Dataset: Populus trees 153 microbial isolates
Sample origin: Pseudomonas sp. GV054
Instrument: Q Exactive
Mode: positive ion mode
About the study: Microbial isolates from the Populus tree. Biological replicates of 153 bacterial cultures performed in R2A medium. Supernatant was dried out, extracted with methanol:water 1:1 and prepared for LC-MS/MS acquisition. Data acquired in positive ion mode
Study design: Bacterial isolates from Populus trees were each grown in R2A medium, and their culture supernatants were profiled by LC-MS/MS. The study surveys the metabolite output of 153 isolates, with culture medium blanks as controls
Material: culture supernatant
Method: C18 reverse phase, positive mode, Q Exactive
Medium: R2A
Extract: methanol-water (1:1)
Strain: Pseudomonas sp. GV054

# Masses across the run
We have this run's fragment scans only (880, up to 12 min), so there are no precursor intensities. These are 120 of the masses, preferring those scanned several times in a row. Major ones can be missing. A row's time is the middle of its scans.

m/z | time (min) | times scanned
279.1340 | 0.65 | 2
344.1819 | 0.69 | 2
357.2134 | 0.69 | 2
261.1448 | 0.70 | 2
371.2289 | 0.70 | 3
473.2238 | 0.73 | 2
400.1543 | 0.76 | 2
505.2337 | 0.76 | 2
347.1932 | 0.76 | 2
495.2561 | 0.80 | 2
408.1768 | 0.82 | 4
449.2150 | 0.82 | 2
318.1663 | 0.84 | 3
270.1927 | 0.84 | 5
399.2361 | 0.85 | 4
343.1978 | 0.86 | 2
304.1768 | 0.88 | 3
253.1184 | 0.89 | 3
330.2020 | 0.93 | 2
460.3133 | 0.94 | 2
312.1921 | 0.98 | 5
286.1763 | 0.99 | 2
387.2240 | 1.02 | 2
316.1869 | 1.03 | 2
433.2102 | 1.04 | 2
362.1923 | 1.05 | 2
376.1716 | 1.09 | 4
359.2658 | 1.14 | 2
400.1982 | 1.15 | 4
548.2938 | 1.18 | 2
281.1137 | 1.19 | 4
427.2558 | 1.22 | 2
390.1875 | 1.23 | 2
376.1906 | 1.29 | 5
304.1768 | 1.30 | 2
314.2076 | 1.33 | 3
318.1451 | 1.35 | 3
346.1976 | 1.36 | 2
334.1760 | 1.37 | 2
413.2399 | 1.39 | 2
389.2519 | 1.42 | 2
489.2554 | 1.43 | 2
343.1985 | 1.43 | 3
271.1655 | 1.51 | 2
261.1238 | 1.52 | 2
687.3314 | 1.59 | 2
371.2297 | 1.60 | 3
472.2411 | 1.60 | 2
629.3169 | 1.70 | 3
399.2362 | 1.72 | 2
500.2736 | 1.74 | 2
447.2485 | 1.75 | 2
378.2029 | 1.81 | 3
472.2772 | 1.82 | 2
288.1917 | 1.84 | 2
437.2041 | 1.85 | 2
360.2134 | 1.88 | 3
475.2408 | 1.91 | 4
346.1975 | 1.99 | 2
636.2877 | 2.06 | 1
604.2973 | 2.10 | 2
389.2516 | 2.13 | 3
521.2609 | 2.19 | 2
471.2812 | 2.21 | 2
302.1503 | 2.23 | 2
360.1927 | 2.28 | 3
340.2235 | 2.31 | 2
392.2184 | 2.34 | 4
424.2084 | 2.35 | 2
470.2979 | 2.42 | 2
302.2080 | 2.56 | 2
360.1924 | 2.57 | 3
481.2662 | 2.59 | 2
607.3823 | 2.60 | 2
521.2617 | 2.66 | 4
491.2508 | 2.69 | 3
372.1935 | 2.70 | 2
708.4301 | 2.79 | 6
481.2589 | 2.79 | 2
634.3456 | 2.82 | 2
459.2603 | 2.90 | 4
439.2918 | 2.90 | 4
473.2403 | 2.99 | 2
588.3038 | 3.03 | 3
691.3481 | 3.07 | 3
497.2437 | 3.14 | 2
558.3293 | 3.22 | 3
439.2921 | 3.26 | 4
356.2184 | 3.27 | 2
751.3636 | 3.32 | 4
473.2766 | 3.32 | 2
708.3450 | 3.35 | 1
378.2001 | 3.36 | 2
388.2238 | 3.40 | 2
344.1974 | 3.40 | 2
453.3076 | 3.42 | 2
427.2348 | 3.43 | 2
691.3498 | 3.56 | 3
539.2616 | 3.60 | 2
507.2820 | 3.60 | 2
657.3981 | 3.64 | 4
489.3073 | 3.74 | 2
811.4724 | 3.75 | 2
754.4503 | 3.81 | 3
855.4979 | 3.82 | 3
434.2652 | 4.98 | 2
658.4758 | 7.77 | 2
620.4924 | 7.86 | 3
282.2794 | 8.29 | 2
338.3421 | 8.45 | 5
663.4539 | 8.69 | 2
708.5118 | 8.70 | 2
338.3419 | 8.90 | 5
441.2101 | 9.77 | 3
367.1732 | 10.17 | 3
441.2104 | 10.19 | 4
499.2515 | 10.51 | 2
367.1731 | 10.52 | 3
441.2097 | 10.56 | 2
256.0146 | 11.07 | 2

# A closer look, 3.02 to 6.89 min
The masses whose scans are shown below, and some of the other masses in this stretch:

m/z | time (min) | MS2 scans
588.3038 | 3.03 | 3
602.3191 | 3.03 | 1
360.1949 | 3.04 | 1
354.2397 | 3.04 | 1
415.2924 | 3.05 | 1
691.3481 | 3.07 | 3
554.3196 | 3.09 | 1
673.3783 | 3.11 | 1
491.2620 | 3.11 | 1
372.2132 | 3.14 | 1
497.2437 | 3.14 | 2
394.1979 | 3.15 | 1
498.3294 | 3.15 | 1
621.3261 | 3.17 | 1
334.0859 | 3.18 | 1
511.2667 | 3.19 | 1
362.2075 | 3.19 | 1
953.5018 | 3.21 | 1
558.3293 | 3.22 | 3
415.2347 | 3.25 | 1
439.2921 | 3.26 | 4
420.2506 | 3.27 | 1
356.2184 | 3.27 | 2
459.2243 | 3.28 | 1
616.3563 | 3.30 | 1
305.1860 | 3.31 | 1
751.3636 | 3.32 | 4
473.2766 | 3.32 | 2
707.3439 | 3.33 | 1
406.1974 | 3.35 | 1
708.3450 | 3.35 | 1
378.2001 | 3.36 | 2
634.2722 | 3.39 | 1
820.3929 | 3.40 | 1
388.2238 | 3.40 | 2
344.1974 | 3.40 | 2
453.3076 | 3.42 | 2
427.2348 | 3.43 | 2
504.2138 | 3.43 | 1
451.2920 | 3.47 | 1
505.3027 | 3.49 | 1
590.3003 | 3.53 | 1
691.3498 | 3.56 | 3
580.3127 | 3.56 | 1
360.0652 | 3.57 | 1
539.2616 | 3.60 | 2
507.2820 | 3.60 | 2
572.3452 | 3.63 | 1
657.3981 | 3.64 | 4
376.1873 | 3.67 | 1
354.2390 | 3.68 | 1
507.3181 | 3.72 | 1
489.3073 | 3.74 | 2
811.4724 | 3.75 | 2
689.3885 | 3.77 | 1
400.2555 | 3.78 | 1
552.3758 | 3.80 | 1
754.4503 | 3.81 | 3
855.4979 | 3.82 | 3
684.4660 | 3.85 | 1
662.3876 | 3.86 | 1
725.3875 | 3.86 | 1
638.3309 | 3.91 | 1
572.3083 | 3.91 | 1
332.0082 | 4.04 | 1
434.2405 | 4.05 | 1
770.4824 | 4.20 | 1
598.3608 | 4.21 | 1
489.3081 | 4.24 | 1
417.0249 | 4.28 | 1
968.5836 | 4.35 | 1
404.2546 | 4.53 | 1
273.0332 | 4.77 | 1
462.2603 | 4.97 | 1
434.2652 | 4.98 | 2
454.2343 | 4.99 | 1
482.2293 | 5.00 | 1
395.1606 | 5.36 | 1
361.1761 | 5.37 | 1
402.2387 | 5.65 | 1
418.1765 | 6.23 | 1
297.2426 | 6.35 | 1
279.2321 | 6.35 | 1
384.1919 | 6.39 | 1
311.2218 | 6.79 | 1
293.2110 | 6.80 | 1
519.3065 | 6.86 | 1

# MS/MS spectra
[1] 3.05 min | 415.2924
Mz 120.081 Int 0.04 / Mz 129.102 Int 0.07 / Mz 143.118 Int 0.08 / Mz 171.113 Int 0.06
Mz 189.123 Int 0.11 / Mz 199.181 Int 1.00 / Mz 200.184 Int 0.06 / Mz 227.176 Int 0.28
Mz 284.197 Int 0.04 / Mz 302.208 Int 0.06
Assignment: C20H39N4O5+; most likely C20H38N4O5 as [M+H]+. No structure assigned. Class: Polypeptides.
Peaks:
  302.208: C14H28N3O4+
  284.197: C14H26N3O3+
  227.176: C12H23N2O2+
  199.181: C11H23N2O+
  189.123: C8H17N2O3+
  171.113: C8H15N2O2+
  143.118: C7H15N2O+

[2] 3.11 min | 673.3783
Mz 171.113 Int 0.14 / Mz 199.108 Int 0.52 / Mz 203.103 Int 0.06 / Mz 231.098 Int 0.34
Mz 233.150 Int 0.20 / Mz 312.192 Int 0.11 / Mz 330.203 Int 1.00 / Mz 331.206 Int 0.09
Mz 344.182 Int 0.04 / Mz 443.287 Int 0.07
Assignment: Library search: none. Tentative formulas, best first: C30H53N6O11+, score 0.14. By mass alone: 171.113 C8H15N2O2+.

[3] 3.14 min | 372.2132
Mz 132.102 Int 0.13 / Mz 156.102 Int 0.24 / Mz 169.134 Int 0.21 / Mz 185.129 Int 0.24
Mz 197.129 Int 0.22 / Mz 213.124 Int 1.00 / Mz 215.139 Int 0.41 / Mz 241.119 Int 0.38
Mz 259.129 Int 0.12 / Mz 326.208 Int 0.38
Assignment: C17H30N3O6+; most likely C17H29N3O6 as [M+H]+. No structure assigned. Class: Carboxylic acids and derivatives.
Peaks:
  326.208: C16H28N3O4+ (CH2O2 lost)
  259.129: C11H19N2O5+
  241.119: C11H17N2O4+
  215.139: C10H19N2O3+
  213.124: C10H17N2O3+
  197.129: C10H17N2O2+
  185.129: C9H17N2O2+
  169.134: C9H17N2O+
  156.102: C8H14NO2+
  132.102: C6H14NO2+

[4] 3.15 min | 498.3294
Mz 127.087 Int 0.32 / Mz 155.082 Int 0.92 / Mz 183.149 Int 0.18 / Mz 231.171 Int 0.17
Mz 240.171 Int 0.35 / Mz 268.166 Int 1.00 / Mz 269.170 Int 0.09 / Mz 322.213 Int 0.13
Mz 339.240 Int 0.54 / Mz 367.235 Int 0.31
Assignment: C24H44N5O6+; most likely C24H43N5O6 as [M+H]+. No structure assigned. Class: Polypeptides.
Peaks:
  367.235: C18H31N4O4+
  339.240: C17H31N4O3+
  322.213: C17H28N3O3+
  268.166: C13H22N3O3+
  240.171: C12H22N3O2+
  231.171: C11H23N2O3+
  183.149: C10H19N2O+
  155.082: C7H11N2O2+
  127.087: C6H11N2O+

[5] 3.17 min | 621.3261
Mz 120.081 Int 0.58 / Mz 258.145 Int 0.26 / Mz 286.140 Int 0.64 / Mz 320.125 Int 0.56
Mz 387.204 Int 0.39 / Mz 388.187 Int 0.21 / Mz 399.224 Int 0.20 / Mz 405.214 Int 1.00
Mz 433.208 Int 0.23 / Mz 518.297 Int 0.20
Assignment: C29H45N6O9+; most likely C29H44N6O9 as [M+H]+. No structure assigned.
Peaks:
  518.297: C26H40N5O6+
  433.208: C21H29N4O6+
  399.224: C18H31N4O6+
  388.187: C20H26N3O5+
  387.204: C20H27N4O4+
  320.125: C15H18N3O5+
  286.140: C12H20N3O5+
  258.145: C11H20N3O4+

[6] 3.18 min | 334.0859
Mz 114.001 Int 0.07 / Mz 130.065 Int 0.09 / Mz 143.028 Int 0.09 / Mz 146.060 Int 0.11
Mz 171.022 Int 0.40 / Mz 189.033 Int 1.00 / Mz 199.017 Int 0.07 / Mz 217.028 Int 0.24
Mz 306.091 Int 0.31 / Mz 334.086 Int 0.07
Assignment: C15H16N3O4S+; most likely C15H15N3O4S as [M+H]+. No structure assigned. Class: Carboxylic acids and derivatives.
Peaks:
  334.086: precursor
  306.091: C14H16N3O3S+ (CO lost)
  217.028: C7H9N2O4S+
  199.017: C7H7N2O3S+
  146.060: C9H8NO+
  143.028: C5H7N2OS+
  130.065: C9H8N+
  114.001: C4H4NOS+
Chance of each structure for C15H15N3O4S [M+H]+:
  O=C(O)CNC(=O)C1CSC(c2c[nH]c3ccccc23)C(=O)N1 (in silico) (0.15)
  O=CN1C(C(=O)NCC(=O)O)CSC1c1c[nH]c2ccccc12 (in silico) (0.03)
  other (0.82)

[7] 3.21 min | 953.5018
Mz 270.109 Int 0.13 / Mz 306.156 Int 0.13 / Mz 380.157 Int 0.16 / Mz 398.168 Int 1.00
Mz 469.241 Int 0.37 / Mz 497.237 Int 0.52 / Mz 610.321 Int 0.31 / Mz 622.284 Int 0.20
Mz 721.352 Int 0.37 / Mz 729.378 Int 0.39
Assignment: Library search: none. No confident formula.

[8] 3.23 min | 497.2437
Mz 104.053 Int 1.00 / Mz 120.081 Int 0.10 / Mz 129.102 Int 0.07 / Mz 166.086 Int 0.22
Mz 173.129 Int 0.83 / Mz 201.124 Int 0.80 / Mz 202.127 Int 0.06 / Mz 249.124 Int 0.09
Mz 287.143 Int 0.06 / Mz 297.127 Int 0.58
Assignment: C23H37N4O6S+; most likely C23H36N4O6S as [M+H]+. No structure assigned.
Peaks:
  297.127: C14H21N2O3S+
  249.124: C13H17N2O3+
  201.124: C9H17N2O3+
  173.129: C8H17N2O2+
  166.086: C9H12NO2+
  104.053: C4H10NS+

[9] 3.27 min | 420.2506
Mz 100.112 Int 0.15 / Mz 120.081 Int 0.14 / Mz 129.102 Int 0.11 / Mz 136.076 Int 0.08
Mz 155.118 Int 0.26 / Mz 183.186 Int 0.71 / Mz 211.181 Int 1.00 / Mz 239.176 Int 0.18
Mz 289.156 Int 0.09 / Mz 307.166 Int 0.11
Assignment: Tentative composition C22H34N3O5+.
Peaks:
  307.166: C16H23N2O4+
  289.156: C16H21N2O3+
  239.176: C13H23N2O2+
  211.181: C12H23N2O+
  183.186: C11H23N2+
  155.118: C8H15N2O+
  136.076: C8H10NO+
  100.112: C6H14N+

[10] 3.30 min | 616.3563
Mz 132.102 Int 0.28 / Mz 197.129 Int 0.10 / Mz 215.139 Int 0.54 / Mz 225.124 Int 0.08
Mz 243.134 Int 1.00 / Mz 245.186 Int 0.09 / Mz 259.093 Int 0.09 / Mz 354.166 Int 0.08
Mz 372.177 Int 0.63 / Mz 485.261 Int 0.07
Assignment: C28H50N5O10+; most likely C28H49N5O10 as [M+H]+. No structure assigned.
Peaks:
  485.261: C22H37N4O8+
  372.177: C16H26N3O7+
  354.166: C16H24N3O6+
  259.093: C10H15N2O6+
  245.186: C12H25N2O3+
  243.134: C11H19N2O4+
  225.124: C11H17N2O3+
  215.139: C10H19N2O3+
  197.129: C10H17N2O2+
  132.102: C6H14NO2+

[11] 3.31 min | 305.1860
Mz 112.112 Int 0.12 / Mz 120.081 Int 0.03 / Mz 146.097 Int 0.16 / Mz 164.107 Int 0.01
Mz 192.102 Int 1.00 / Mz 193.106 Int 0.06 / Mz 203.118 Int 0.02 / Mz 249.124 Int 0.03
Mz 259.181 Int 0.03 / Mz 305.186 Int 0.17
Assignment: C17H25N2O3+; most likely C17H24N2O3 as [M+H]+. No structure assigned. Class: Carboxylic acids and derivatives.
Peaks:
  305.186: precursor
  192.102: C11H14NO2+
  146.097: C10H12N+
  112.112: C7H14N+

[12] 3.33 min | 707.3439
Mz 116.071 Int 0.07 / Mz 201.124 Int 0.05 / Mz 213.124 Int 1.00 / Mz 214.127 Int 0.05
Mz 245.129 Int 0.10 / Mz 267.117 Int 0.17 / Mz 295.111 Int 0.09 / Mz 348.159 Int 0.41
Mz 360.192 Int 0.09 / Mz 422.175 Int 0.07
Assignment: C33H51N6O9S+; most likely C33H50N6O9S as [M+H]+. No structure assigned. Class: Polypeptides.
Peaks:
  422.175: C20H28N3O5S+
  245.129: C14H17N2O2+
  213.124: C10H17N2O3+
  201.124: C9H17N2O3+
  116.071: C5H10NO2+
Chance of each structure for C33H50N6O9S [M+H]+:
  CC(C)C(NC(=O)C(N)C(C)O)C(=O)NC(CCS(C)=O)C(=O)NC(Cc1ccccc1)C(=O)N1CCCC1C(=O)N1CCCC1C(=O)O (in silico) (0.11)
  other (0.89)

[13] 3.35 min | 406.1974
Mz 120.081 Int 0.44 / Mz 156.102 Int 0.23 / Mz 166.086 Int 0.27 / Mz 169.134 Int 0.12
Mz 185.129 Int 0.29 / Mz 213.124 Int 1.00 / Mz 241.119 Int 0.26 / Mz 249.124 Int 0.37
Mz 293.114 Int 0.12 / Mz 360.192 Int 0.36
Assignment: C20H28N3O6+; most likely C20H27N3O6 as [M+H]+. No structure assigned.
Peaks:
  360.192: C19H26N3O4+ (CH2O2 lost)
  293.114: C14H17N2O5+
  249.124: C13H17N2O3+
  241.119: C11H17N2O4+
  213.124: C10H17N2O3+
  185.129: C9H17N2O2+
  169.134: C9H17N2O+
  166.086: C9H12NO2+
  156.102: C8H14NO2+

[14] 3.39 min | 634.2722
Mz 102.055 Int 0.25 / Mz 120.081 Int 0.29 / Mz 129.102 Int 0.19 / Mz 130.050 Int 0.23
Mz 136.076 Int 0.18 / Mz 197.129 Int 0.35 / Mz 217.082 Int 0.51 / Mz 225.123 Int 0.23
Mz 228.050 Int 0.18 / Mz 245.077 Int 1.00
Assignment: C29H40N5O11+; most likely C29H39N5O11 as [M+H]+. No structure assigned. Class: Polypeptides.
Peaks:
  245.077: C9H13N2O6+
  228.050: C9H10NO6+
  225.123: C11H17N2O3+
  217.082: C8H13N2O5+
  197.129: C10H17N2O2+
  136.076: C8H10NO+
  130.050: C5H8NO3+
  102.055: C4H8NO2+

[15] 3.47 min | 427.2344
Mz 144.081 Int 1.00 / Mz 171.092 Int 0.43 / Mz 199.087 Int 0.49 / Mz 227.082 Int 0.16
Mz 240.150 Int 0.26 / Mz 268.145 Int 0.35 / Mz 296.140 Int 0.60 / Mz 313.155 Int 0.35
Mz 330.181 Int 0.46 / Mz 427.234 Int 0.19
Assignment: C23H31N4O4+; most likely C23H30N4O4 as [M+H]+. No structure assigned. Class: Carboxylic acids and derivatives.
Peaks:
  427.234: precursor
  330.181: C18H24N3O3+ (C5H7NO lost)
  313.155: C18H21N2O3+
  296.140: C17H18N3O2+
  268.145: C16H18N3O+
  240.150: C15H18N3+
  227.082: C13H11N2O2+
  199.087: C12H11N2O+
  171.092: C11H11N2+
  144.081: C10H10N+

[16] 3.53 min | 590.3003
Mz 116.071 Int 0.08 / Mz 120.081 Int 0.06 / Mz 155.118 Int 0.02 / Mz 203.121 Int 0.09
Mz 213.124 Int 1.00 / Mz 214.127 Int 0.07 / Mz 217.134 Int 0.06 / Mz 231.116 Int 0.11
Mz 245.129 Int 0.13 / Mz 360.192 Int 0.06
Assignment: C29H44N5O6S+; most likely C29H43N5O6S as [M+H]+. No structure assigned. Class: Polypeptides.
Peaks:
  245.129: C14H17N2O2+
  217.134: C13H17N2O+
  213.124: C10H17N2O3+
  203.121: C9H19N2OS+
  116.071: C5H10NO2+
Chance of each structure for C29H43N5O6S [M+H]+:
  CSCCC(NC(=O)C(N)C(C)C)C(=O)NC(Cc1ccccc1)C(=O)N1CCCC1C(=O)N1CCCC1C(=O)O (in silico) (0.20)
  other (0.80)

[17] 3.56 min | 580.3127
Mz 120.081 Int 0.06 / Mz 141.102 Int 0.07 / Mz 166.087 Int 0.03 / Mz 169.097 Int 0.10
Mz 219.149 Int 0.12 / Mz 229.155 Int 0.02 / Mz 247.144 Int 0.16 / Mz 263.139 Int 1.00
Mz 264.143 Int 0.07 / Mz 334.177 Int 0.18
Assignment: C31H42N5O6+; most likely C31H41N5O6 as [M+H]+. No structure assigned. Class: Polypeptides.
Peaks:
  334.177: C17H24N3O4+
  263.139: C14H19N2O3+
  247.144: C14H19N2O2+
  219.149: C13H19N2O+
  169.097: C8H13N2O2+
  141.102: C7H13N2O+
Chance of each structure for C31H41N5O6 [M+H]+:
  CC(NC(=O)C(NC(=O)C(N)Cc1ccccc1)C(C)C)C(=O)N1CCCC1C(=O)NC(Cc1ccccc1)C(=O)O (in silico) (0.21)
  other (0.79)

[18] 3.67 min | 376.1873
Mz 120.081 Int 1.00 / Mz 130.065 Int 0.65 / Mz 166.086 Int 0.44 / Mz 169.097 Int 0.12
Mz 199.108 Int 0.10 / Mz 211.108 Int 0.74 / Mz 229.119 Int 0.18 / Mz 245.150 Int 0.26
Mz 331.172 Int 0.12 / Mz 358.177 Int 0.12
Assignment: The ion is C19H26N3O5+.
Peaks:
  358.177: C19H24N3O4+ (H2O lost)
  245.150: C11H21N2O4+
  229.119: C10H17N2O4+
  211.108: C10H15N2O3+
  199.108: C9H15N2O3+
  169.097: C8H13N2O2+
  166.086: C9H12NO2+
  130.065: C9H8N+

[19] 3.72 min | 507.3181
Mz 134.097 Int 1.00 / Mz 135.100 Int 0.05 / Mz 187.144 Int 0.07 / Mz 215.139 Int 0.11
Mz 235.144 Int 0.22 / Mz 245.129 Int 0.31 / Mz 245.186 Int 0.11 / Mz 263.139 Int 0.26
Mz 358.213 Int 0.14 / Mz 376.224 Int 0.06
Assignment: C26H43N4O6+; most likely C26H42N4O6 as [M+H]+. No structure assigned.
Peaks:
  376.224: C20H30N3O4+
  358.213: C20H28N3O3+
  263.139: C14H19N2O3+
  245.186: C12H25N2O3+
  245.129: C14H17N2O2+
  235.144: C13H19N2O2+
  215.139: C10H19N2O3+
  187.144: C9H19N2O2+
  134.097: C9H12N+

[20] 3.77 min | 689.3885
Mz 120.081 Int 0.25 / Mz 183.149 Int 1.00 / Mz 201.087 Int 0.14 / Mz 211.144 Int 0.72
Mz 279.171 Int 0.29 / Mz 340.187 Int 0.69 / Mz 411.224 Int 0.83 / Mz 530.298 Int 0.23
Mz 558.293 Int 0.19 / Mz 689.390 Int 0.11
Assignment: C34H53N6O9+; most likely C34H52N6O9 as [M+H]+. No structure assigned. Class: Polypeptides.
Peaks:
  689.390: precursor
  558.293: C28H40N5O7+
  530.298: C27H40N5O6+
  411.224: C19H31N4O6+
  340.187: C16H26N3O5+
  279.171: C15H23N2O3+
  211.144: C11H19N2O2+
  201.087: C8H13N2O4+
  183.149: C10H19N2O+

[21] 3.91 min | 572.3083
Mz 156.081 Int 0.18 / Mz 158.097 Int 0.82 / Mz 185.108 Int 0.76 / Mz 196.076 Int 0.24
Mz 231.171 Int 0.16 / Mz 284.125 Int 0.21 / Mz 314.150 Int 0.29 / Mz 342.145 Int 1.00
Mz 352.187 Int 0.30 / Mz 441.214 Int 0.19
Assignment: C29H42N5O7+; most likely C29H41N5O7 as [M+H]+. No structure assigned.
Peaks:
  441.214: C23H29N4O5+
  352.187: C17H26N3O5+
  342.145: C18H20N3O4+
  314.150: C17H20N3O3+
  284.125: C12H18N3O5+
  231.171: C11H23N2O3+
  196.076: C13H10NO+
  185.108: C12H13N2+
  158.097: C11H12N+
  156.081: C11H10N+

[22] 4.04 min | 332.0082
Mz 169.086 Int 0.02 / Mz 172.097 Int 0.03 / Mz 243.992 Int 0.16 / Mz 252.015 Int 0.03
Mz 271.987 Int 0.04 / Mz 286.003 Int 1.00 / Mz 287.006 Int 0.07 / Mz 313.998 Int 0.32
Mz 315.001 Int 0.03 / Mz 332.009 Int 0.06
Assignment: C12H14NO4S3+; most likely C12H13NO4S3 as [M+H]+. No structure assigned. Class: Benzothiazines.
Peaks:
  332.009: precursor
  313.998: C12H12NO3S3+ (H2O lost)
  286.003: C11H12NO2S3+ (CH2O2 lost)
  243.992: C9H10NOS3+ (C3H4O3 lost)

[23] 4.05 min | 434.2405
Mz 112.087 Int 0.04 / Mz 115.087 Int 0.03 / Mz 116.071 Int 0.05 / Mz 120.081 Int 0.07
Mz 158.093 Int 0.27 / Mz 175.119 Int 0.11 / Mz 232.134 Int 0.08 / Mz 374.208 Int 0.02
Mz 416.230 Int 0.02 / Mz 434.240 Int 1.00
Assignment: C21H32N5O5+; most likely C21H31N5O5 as [M+H]+. No structure assigned. Class: Carboxylic acids and derivatives.
Peaks:
  434.240: precursor
  416.230: C21H30N5O4+ (H2O lost)
  374.208: C20H28N3O4+ (CH4N2O lost)
  232.134: C14H18NO2+
  175.119: C6H15N4O2+
  158.093: C6H12N3O2+
  116.071: C5H10NO2+
  115.087: C5H11N2O+
  112.087: C5H10N3+

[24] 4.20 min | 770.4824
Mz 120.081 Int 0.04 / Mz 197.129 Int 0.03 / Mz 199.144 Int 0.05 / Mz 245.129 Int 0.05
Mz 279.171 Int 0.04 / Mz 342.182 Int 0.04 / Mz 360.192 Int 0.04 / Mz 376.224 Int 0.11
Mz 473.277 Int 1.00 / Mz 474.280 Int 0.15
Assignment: C40H64N7O8+; most likely C40H63N7O8 as [M+H]+. No structure assigned. Class: Polypeptides.
Peaks:
  473.277: C25H37N4O5+
  342.182: C19H24N3O3+
  245.129: C14H17N2O2+
  199.144: C10H19N2O2+
Chance of each structure for C40H63N7O8 [M+H]+:
  CC(C)CC(NC(=O)C(Cc1ccccc1)NC(=O)C1CCCN1C(=O)C1CCCN1C(=O)C(NC(=O)C(NC(=O)C(N)C(C)C)C(C)C)C(C)C)C(=O)O (in silico) (0.15)
  other (0.85)

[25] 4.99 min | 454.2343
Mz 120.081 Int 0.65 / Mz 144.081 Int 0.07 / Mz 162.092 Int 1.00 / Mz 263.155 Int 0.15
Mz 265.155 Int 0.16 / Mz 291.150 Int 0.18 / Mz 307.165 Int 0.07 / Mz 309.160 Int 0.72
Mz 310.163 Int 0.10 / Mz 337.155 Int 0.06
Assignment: C25H32N3O5+; most likely C25H31N3O5 as [M+H]+. No structure assigned. Class: Carboxylic acids and derivatives.
Peaks:
  337.155: C20H21N2O3+
  309.160: C19H21N2O2+
  307.165: C16H23N2O4+
  291.150: C19H19N2O+
  265.155: C14H21N2O3+
  263.155: C18H19N2+
  162.092: C10H12NO+
  144.081: C10H10N+
Chance of each structure for C25H31N3O5 [M+H]+:
  CC(C)C(NC(=O)C(Cc1ccccc1)NC(=O)C(Cc1ccccc1)NCC=O)C(=O)O (in silico) (0.13)
  CC(=O)NC(Cc1ccccc1)C(=O)NC(Cc1ccccc1)C(=O)NC(C(=O)O)C(C)C (in silico) (0.04)
  other (0.83)

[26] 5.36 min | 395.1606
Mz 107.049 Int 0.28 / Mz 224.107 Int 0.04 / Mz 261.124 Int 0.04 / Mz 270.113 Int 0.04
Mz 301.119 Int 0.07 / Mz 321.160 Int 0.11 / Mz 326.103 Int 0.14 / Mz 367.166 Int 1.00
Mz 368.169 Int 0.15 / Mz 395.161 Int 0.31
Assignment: C22H23N2O5+; most likely C22H22N2O5 as [M+H]+. No structure assigned. Class: Carboxylic acids and derivatives.
Peaks:
  395.161: precursor
  367.166: C21H23N2O4+ (CO lost)
  326.103: C18H16NO5+ (C4H7N lost)
  321.160: C20H21N2O2+ (C2H2O3 lost)
  301.119: C16H17N2O4+ (C6H6O lost)
  107.049: C7H7O+

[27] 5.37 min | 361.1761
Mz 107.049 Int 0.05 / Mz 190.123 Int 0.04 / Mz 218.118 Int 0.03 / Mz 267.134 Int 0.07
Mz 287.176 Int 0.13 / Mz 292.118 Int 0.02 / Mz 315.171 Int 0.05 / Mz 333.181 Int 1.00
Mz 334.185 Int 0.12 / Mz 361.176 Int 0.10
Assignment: C19H25N2O5+; most likely C19H24N2O5 as [M+H]+. No structure assigned.
Peaks:
  361.176: precursor
  333.181: C18H25N2O4+ (CO lost)
  315.171: C18H23N2O3+ (CH2O2 lost)
  287.176: C17H23N2O2+ (C2H2O3 lost)
  267.134: C13H19N2O4+ (C6H6O lost)
  107.049: C7H7O+

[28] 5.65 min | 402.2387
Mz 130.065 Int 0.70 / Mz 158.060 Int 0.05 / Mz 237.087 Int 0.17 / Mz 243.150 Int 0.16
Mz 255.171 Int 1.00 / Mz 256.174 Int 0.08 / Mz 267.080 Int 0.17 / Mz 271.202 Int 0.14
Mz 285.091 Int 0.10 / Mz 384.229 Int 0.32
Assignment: C22H32N3O4+; most likely C22H31N3O4 as [M+H]+. No structure assigned. Class: Carboxylic acids and derivatives.
Peaks:
  384.229: C22H30N3O3+ (H2O lost)
  271.202: C14H27N2O3+
  255.171: C13H23N2O3+
  243.150: C15H19N2O+
  237.087: C11H13N2O4+
  158.060: C10H8NO+
  130.065: C9H8N+

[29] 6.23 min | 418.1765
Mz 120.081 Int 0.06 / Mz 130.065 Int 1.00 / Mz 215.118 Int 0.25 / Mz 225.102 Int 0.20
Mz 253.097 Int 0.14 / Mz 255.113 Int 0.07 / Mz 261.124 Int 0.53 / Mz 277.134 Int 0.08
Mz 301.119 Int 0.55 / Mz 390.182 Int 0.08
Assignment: C24H24N3O4+; most likely C24H23N3O4 as [M+H]+. No structure assigned.
Peaks:
  390.182: C23H24N3O3+ (CO lost)
  301.119: C16H17N2O4+
  277.134: C18H17N2O+
  261.124: C14H17N2O3+
  255.113: C15H15N2O2+
  253.097: C15H13N2O2+
  225.102: C14H13N2O+
  215.118: C13H15N2O+
  130.065: C9H8N+

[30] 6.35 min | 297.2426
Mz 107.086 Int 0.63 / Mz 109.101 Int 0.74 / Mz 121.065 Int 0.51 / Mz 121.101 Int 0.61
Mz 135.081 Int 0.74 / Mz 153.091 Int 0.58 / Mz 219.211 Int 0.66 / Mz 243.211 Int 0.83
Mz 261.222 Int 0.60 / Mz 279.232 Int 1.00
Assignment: The ion is C18H33O3+.
Peaks:
  279.232: C18H31O2+ (H2O lost)
  261.222: C18H29O+ (2 H2O lost)
  243.211: C18H27+ (3 H2O lost)
  219.211: C16H27+ (C2H6O3 lost)
  153.091: C9H13O2+
  135.081: C9H11O+
  121.101: C9H13+
  121.065: C8H9O+
  109.101: C8H13+
  107.086: C8H11+

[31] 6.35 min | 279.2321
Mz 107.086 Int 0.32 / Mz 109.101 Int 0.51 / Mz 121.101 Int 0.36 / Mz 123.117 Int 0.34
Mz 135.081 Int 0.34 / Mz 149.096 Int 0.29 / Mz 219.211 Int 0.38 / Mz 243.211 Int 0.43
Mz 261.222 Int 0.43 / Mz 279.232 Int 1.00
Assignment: The ion is C18H31O2+.
Peaks:
  279.232: precursor
  261.222: C18H29O+ (H2O lost)
  243.211: C18H27+ (2 H2O lost)
  219.211: C16H27+ (C2H4O2 lost)
  149.096: C10H13O+
  135.081: C9H11O+
  123.117: C9H15+
  121.101: C9H13+
  109.101: C8H13+
  107.086: C8H11+

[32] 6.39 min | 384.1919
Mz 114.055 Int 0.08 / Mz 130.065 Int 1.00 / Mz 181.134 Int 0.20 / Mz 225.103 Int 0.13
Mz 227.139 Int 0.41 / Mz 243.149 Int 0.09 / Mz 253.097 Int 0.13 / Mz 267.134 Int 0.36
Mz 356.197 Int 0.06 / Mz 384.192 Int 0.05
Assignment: C21H26N3O4+; most likely C21H25N3O4 as [M+H]+. No structure assigned. Class: Carboxylic acids and derivatives.
Peaks:
  384.192: precursor
  356.197: C20H26N3O3+ (CO lost)
  267.134: C13H19N2O4+
  253.097: C15H13N2O2+
  243.149: C15H19N2O+
  227.139: C11H19N2O3+
  225.103: C14H13N2O+
  181.134: C10H17N2O+
  130.065: C9H8N+
  114.055: C5H8NO2+

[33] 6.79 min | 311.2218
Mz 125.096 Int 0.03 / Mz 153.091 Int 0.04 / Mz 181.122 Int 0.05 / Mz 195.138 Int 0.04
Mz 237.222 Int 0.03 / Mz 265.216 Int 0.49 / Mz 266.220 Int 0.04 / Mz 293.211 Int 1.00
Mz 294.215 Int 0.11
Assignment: The ion is C18H31O4+.
Peaks:
  293.211: C18H29O3+ (H2O lost)
  265.216: C17H29O2+ (CH2O2 lost)
  181.122: C11H17O2+

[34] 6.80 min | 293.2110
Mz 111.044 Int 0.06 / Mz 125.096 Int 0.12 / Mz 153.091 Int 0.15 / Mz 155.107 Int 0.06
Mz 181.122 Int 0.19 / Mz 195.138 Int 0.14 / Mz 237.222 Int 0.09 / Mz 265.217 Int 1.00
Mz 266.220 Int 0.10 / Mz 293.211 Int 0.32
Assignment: Tentative composition C18H29O3+.
Peaks:
  293.211: precursor
  265.217: C17H29O2+ (CO lost)
  237.222: C16H29O+ (C2O2 lost)
  195.138: C12H19O2+ (C6H10O lost)
  181.122: C11H17O2+
  155.107: C9H15O2+
  153.091: C9H13O2+
  125.096: C8H13O+
  111.044: C6H7O2+

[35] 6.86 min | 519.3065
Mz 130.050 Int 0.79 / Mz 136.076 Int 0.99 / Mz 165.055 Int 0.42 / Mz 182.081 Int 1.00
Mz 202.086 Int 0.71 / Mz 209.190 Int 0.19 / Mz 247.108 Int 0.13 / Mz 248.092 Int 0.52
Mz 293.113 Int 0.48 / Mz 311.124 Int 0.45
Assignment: The ion is C28H43N2O7+. Class: Carboxylic acids and derivatives.
Peaks:
  311.124: C14H19N2O6+
  293.113: C14H17N2O5+
  248.092: C13H14NO4+
  247.108: C13H15N2O3+
  209.190: C14H25O+
  202.086: C12H12NO2+
  182.081: C9H12NO3+
  165.055: C9H9O3+
  136.076: C8H10NO+
  130.050: C5H8NO3+

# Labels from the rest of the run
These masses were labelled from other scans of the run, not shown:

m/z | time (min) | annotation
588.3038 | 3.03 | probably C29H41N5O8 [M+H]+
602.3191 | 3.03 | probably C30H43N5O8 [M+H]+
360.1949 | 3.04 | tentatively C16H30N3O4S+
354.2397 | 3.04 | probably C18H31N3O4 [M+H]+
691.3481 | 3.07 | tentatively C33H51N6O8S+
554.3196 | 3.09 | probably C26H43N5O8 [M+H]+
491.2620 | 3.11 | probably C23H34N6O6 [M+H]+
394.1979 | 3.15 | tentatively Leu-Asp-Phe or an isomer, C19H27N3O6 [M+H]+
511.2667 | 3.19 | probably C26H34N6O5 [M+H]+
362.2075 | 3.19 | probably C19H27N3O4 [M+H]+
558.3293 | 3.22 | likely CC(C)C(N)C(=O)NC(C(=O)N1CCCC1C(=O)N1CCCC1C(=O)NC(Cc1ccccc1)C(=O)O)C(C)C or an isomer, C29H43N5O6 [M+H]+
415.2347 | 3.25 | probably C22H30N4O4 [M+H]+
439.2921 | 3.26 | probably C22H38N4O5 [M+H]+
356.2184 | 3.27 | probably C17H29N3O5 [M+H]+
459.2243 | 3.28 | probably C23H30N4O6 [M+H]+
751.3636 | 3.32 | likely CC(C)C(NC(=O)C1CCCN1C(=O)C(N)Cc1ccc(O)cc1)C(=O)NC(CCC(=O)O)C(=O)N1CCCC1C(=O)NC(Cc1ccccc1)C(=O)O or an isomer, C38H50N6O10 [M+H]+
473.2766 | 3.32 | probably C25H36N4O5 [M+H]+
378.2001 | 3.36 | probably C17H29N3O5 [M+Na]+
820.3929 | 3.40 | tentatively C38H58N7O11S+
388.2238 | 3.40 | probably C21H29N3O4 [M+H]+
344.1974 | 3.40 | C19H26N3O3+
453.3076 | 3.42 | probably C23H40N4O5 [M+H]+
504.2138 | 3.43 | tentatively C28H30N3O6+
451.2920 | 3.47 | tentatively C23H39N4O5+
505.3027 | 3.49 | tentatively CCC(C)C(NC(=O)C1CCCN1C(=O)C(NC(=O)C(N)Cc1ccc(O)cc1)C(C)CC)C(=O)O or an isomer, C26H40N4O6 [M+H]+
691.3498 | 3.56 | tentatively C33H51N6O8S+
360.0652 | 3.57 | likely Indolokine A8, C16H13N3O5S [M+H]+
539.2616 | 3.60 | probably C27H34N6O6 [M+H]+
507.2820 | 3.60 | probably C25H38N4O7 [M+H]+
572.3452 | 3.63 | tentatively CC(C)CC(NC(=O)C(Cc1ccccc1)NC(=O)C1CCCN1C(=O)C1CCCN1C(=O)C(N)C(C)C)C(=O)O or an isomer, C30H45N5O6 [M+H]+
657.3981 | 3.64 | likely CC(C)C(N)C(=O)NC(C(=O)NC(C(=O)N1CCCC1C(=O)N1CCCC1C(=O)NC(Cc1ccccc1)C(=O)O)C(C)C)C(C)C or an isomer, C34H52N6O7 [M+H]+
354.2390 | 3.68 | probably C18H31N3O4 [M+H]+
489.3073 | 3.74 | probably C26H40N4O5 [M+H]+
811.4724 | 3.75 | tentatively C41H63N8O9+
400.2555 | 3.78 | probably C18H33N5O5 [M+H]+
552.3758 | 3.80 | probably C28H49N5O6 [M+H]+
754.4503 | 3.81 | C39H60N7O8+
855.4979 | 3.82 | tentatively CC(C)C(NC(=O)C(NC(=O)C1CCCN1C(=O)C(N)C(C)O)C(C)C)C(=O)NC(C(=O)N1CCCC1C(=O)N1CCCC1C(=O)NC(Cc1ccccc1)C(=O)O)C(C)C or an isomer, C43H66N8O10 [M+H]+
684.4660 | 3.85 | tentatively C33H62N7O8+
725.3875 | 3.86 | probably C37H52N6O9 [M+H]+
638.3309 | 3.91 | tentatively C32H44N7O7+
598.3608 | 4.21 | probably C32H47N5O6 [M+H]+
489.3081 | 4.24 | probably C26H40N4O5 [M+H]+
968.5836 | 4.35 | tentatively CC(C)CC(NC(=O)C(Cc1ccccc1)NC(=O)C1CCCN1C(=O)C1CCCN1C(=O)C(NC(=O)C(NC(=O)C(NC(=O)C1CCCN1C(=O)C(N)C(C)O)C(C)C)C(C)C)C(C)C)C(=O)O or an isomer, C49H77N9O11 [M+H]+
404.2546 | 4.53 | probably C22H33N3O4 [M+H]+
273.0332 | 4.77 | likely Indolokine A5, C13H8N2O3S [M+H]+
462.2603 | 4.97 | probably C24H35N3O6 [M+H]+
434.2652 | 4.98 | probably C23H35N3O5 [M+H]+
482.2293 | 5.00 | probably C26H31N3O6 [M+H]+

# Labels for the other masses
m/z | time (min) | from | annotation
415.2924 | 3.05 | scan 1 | probably C20H38N4O5 [M+H]+
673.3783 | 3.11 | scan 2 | no label
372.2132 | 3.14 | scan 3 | probably C17H29N3O6 [M+H]+
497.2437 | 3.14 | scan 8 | probably C23H36N4O6S [M+H]+
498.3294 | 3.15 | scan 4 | probably C24H43N5O6 [M+H]+
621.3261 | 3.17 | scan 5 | probably C29H44N6O9 [M+H]+
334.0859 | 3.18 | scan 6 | probably C15H15N3O4S [M+H]+
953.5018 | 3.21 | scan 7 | no label
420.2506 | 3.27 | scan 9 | tentatively C22H34N3O5+
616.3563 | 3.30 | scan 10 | probably C28H49N5O10 [M+H]+
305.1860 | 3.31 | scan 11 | probably C17H24N2O3 [M+H]+
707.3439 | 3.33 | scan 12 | probably C33H50N6O9S [M+H]+
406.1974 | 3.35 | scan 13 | probably C20H27N3O6 [M+H]+
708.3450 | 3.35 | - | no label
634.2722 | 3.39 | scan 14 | probably C29H39N5O11 [M+H]+
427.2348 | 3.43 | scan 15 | probably C23H30N4O4 [M+H]+
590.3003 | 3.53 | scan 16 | probably C29H43N5O6S [M+H]+
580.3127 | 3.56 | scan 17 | probably C31H41N5O6 [M+H]+
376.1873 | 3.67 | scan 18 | C19H26N3O5+
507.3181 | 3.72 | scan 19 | probably C26H42N4O6 [M+H]+
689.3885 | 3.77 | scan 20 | probably C34H52N6O9 [M+H]+
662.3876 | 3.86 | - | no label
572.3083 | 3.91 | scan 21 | probably C29H41N5O7 [M+H]+
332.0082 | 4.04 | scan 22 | probably C12H13NO4S3 [M+H]+
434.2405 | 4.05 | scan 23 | probably C21H31N5O5 [M+H]+
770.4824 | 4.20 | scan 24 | probably C40H63N7O8 [M+H]+
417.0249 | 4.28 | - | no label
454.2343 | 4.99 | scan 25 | probably C25H31N3O5 [M+H]+
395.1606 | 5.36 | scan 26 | probably C22H22N2O5 [M+H]+
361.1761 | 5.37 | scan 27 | probably C19H24N2O5 [M+H]+
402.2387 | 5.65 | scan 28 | probably C22H31N3O4 [M+H]+
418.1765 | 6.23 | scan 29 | probably C24H23N3O4 [M+H]+
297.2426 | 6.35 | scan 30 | C18H33O3+
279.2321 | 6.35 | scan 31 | C18H31O2+
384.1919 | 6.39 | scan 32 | probably C21H25N3O4 [M+H]+
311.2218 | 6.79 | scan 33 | C18H31O4+
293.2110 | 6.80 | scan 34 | tentatively C18H29O3+
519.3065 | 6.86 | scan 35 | C28H43N2O7+